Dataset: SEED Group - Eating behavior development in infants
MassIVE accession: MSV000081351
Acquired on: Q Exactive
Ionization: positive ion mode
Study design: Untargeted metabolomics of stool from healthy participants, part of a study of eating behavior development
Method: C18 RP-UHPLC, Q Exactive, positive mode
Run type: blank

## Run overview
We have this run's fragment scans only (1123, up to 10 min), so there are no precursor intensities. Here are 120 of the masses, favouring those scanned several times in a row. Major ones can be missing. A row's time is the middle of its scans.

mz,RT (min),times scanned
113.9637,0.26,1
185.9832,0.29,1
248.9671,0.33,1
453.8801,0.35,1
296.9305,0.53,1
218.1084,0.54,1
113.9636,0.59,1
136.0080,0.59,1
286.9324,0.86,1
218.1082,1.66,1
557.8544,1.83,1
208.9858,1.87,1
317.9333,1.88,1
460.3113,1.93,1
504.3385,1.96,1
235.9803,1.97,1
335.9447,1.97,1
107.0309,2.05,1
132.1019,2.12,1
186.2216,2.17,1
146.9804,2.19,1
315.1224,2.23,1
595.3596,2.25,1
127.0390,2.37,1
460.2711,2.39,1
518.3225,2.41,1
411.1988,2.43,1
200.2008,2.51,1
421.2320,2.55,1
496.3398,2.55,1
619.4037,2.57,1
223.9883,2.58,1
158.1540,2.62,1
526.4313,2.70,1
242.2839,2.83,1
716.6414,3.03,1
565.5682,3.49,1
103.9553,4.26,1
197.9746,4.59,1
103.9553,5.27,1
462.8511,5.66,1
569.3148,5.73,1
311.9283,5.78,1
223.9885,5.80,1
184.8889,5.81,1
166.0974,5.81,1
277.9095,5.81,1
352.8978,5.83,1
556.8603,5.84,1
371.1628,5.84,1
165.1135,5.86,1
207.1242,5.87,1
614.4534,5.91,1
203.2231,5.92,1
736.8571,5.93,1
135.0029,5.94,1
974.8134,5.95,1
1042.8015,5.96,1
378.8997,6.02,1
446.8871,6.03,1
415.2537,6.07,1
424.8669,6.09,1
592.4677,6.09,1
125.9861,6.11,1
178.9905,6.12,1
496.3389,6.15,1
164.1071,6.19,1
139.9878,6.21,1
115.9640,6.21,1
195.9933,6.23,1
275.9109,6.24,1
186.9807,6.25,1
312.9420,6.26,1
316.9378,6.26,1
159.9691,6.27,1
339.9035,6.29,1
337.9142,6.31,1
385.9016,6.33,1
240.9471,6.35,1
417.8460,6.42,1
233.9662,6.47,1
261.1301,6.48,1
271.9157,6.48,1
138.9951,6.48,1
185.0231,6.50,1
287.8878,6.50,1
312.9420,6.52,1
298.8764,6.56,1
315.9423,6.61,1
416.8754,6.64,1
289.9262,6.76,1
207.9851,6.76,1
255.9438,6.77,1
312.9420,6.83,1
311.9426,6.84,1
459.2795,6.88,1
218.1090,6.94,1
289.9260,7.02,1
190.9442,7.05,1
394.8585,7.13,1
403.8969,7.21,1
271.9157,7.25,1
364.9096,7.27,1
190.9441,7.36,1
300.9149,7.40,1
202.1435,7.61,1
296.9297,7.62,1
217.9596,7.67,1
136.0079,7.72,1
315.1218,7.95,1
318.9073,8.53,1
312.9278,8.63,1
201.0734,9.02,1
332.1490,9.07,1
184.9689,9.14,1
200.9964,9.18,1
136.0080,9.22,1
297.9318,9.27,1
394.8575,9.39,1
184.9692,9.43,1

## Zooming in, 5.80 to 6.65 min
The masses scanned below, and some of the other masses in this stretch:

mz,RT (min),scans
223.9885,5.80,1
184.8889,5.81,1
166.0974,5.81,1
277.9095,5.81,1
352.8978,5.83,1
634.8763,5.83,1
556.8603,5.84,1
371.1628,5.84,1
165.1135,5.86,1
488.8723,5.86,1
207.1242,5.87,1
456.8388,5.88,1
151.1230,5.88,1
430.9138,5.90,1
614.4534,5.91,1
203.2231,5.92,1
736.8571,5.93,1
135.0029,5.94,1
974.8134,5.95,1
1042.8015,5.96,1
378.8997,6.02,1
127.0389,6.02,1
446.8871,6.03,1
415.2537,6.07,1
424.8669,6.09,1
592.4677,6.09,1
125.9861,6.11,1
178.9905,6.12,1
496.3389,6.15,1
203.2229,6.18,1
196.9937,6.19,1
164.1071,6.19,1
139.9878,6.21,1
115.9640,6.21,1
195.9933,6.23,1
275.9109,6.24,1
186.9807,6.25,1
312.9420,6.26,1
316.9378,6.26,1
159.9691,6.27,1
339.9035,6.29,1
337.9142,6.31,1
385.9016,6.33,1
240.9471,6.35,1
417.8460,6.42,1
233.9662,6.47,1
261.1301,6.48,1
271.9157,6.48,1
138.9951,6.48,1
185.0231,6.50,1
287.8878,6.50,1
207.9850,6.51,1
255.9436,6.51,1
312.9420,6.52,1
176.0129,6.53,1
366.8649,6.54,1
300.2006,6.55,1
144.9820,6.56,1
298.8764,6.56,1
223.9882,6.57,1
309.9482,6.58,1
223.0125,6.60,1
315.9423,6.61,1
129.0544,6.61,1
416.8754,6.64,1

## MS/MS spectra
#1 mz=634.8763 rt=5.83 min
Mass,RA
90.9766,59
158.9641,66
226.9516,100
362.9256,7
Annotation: Reads as salt cluster ion. Estimated probability 0.80.

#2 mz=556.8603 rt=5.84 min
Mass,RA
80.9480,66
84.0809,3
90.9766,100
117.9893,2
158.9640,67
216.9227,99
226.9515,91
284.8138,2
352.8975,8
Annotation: Reads as inorganic or metal-containing ion. Estimated probability 0.80.

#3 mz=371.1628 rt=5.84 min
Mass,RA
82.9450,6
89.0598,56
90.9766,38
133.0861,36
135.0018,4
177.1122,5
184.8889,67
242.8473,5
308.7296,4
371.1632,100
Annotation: Low-mass fragments fit 133.0861 C6H13O3+, 89.0598 C4H9O2+. Commonly read as 133.0861 (polyethylene glycol unit), 89.0598 (polyethylene glycol unit), though other structures fit. Formula: undetermined. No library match.

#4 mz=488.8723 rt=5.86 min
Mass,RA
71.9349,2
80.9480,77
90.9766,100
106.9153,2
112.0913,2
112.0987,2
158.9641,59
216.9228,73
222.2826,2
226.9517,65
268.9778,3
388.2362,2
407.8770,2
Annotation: Reads as inorganic or metal-containing ion. Estimated probability 0.80.

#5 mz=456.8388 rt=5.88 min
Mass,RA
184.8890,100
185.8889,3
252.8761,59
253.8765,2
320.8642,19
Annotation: Reads as inorganic or metal-containing ion. Estimated probability 0.80.

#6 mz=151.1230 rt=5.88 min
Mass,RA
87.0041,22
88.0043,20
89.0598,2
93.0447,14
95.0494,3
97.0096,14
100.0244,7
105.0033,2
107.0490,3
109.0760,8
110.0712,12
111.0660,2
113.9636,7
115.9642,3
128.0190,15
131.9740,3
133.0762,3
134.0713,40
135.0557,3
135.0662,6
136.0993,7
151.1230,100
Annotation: Mass differences fit C3H6 to 109.0760. Low-mass fragments fit 109.0760 C6H9N2+, 93.0447 C5H5N2+. Formula: undetermined. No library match.

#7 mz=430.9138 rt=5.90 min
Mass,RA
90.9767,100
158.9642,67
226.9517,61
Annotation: Reads as salt cluster ion. Estimated probability 0.84.

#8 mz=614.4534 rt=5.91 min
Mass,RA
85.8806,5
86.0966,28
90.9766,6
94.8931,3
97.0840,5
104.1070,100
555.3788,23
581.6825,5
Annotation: A weak lead: LPC O-24:1, C32H66NO6P, [M+Na]+. Estimated probability 0.60.
Peak assignments: m/z 86.0966 C5H12N+; m/z 104.1070 C5H14NO+; m/z 555.3788 C29H57NaO6P+

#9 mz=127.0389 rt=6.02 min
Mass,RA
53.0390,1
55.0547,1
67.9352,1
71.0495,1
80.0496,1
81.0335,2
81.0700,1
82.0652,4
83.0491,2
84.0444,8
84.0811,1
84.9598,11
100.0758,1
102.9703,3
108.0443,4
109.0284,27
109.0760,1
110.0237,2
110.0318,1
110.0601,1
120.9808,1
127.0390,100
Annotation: The ion is C6H7O3+. Estimated probability 0.93.
Peak assignments: m/z 53.0390 C4H5+; m/z 55.0547 C4H7+; m/z 71.0495 C4H7O+; m/z 81.0335 C5H5O+; m/z 83.0491 C5H7O+; m/z 109.0284 C6H5O2+; m/z 127.0390 C6H7O3+ precursor

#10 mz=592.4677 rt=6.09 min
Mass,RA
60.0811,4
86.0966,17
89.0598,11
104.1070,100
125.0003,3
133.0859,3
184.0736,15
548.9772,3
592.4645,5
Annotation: Lipid LPC O-24:1 (C32H66NO6P, [M+H]+); chains and positions are not fixed. Estimated probability 0.95.
Peak assignments: m/z 86.0966 C5H12N+; m/z 104.1070 C5H14NO+; m/z 184.0736 C5H15NO4P+; m/z 592.4645 C32H67NO6P+ precursor

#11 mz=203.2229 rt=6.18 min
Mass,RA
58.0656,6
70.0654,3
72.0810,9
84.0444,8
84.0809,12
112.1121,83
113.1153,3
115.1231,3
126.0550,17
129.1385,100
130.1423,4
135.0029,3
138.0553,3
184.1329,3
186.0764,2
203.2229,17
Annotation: C10H26N4, seen as [M+H]+. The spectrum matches Spermine, NCCCNCCCCNCCCN (MSI level 2). Class: Organic nitrogen compounds / Organonitrogen compounds.
Peak assignments: m/z 58.0656 C3H8N+; m/z 70.0654 C4H8N+; m/z 72.0810 C4H10N+; m/z 84.0809 C5H10N+; m/z 129.1385 C7H17N2+ (*CCCCNCCCN); m/z 203.2229 C10H27N4+ precursor

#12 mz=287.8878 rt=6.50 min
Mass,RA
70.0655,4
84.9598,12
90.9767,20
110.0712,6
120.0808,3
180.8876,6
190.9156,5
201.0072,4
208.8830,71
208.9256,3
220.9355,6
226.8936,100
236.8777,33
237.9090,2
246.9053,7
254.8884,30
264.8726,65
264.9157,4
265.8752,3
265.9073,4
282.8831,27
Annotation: Reads as inorganic or metal-containing ion. Estimated probability 0.80.

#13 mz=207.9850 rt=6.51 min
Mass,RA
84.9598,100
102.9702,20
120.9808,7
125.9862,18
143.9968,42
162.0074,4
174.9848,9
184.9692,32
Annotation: Reads as inorganic or metal-containing ion. Estimated probability 0.80.

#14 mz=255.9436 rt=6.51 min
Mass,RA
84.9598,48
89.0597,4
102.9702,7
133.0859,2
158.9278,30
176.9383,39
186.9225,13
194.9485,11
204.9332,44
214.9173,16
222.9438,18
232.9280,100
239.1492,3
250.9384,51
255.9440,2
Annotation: Reads as inorganic or metal-containing ion. Estimated probability 0.80.

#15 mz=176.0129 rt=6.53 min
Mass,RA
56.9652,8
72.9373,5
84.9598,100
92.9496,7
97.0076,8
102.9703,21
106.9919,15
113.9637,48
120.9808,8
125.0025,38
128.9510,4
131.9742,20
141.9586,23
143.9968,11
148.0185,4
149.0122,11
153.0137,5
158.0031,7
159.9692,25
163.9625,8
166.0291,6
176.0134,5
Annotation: Reads as inorganic or metal-containing ion. Estimated probability 0.80.

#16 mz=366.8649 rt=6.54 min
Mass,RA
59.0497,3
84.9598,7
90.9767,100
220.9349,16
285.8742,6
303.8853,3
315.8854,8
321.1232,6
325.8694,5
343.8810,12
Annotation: Reads as inorganic or metal-containing ion. Estimated probability 0.80.

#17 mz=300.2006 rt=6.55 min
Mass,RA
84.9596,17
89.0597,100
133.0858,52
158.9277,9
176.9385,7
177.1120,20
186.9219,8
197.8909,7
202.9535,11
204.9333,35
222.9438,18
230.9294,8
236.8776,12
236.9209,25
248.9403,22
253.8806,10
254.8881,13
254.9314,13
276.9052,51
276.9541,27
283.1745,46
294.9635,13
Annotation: Tentative composition C12H30NO7+. This scan alone may not settle the call. Much of the strong signal is not assigned to this ion.

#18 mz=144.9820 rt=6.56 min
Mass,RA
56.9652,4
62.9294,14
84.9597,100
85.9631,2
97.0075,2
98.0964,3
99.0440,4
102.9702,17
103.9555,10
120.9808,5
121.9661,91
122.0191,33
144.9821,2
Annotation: Reads as inorganic or metal-containing ion. Estimated probability 0.80.

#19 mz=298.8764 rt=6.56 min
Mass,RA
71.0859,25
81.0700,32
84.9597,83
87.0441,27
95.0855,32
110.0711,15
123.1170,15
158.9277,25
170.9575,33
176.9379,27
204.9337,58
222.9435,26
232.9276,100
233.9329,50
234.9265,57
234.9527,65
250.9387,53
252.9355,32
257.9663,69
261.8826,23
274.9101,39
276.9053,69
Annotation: Reads as inorganic or metal-containing ion. Estimated probability 0.80.

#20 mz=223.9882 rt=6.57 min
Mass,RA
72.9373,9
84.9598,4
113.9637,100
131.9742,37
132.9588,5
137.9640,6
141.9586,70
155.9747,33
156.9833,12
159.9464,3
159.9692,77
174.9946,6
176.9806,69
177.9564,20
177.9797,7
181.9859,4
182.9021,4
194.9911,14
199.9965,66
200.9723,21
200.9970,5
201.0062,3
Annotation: Reads as inorganic or metal-containing ion. Estimated probability 0.80.

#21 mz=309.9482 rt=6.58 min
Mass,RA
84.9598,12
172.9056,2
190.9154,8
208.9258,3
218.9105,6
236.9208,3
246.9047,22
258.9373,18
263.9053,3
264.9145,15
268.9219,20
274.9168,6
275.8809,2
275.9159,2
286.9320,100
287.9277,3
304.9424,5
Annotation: Reads as inorganic or metal-containing ion. Estimated probability 0.80.

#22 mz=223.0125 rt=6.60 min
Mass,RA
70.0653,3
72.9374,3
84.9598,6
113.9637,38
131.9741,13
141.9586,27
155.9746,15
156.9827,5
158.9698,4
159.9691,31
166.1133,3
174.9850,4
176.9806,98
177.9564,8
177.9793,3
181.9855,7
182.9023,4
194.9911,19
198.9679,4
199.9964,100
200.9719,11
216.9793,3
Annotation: Reads as inorganic or metal-containing ion. Estimated probability 0.80.

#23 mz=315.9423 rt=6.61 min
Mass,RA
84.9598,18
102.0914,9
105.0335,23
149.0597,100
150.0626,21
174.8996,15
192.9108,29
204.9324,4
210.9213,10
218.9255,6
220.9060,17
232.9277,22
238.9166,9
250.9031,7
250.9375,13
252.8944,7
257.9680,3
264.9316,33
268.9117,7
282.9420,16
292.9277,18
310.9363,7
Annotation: Reads as inorganic or metal-containing ion. Estimated probability 0.80.

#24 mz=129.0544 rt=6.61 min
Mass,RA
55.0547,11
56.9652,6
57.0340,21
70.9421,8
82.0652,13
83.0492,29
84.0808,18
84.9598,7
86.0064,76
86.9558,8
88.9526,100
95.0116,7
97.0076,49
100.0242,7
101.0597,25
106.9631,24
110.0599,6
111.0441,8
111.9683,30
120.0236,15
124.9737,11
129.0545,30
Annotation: Mass differences fit CO to 101.0597, CH2O2 to 83.0492, C2H2O3 to 55.0547. Low-mass fragments fit 111.0441 C6H7O2+, 101.0597 C5H9O2+, 83.0492 C5H7O+, 57.0340 C3H5O+, 55.0547 C4H7+. Formula: undetermined. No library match.

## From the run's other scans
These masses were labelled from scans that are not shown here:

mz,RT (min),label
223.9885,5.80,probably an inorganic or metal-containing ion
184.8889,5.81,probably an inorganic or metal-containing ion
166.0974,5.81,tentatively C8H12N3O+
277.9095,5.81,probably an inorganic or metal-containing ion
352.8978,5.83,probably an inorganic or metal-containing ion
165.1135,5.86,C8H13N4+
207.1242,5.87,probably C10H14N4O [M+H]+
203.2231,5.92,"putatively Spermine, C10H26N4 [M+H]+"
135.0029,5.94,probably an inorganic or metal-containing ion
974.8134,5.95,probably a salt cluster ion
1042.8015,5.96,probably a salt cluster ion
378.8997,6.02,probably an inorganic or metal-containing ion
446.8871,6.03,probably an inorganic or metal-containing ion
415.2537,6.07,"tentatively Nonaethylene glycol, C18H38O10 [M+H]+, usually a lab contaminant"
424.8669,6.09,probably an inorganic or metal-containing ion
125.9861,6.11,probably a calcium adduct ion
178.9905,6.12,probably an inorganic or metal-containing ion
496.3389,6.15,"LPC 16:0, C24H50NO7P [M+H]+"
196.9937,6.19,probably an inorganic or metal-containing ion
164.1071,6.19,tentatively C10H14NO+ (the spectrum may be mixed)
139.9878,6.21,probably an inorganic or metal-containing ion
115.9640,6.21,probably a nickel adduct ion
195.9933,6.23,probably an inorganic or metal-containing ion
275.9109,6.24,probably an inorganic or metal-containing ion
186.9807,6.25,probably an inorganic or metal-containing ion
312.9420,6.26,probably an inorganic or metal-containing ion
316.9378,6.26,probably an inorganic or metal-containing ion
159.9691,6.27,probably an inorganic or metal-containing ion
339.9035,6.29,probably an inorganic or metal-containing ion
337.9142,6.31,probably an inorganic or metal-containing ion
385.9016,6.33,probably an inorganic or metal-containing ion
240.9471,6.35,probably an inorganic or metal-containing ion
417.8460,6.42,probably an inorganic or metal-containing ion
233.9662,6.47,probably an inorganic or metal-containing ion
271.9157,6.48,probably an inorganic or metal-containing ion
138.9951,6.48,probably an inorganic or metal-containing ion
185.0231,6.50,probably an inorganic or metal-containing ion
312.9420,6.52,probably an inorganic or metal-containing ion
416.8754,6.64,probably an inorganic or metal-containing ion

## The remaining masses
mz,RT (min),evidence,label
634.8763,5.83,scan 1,probably a salt cluster ion
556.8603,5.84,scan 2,probably an inorganic or metal-containing ion
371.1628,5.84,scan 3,not assigned
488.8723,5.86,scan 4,probably an inorganic or metal-containing ion
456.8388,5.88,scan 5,probably an inorganic or metal-containing ion
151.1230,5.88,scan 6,not assigned
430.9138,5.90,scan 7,probably a salt cluster ion
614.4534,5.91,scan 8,"tentatively LPC O-24:1, C32H66NO6P [M+Na]+"
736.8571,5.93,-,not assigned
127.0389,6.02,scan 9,C6H7O3+
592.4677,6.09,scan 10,"LPC O-24:1, C32H66NO6P [M+H]+"
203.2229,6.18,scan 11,"putatively Spermine, C10H26N4 [M+H]+"
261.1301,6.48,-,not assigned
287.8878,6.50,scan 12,probably an inorganic or metal-containing ion
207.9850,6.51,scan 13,probably an inorganic or metal-containing ion
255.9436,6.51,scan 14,probably an inorganic or metal-containing ion
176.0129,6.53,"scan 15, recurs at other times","probably an inorganic or metal-containing ion (perhaps background, or a peak's tail)"
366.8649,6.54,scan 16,probably an inorganic or metal-containing ion
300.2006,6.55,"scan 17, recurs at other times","tentatively C12H30NO7+ (the spectrum may be mixed) (perhaps background, or a peak's tail)"
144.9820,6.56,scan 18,probably an inorganic or metal-containing ion
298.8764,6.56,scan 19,probably an inorganic or metal-containing ion
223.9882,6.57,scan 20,probably an inorganic or metal-containing ion
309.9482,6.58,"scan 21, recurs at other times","probably an inorganic or metal-containing ion (perhaps background, or a peak's tail)"
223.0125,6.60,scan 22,probably an inorganic or metal-containing ion
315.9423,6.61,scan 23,probably an inorganic or metal-containing ion
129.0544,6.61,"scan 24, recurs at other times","not assigned (perhaps background, or a peak's tail)"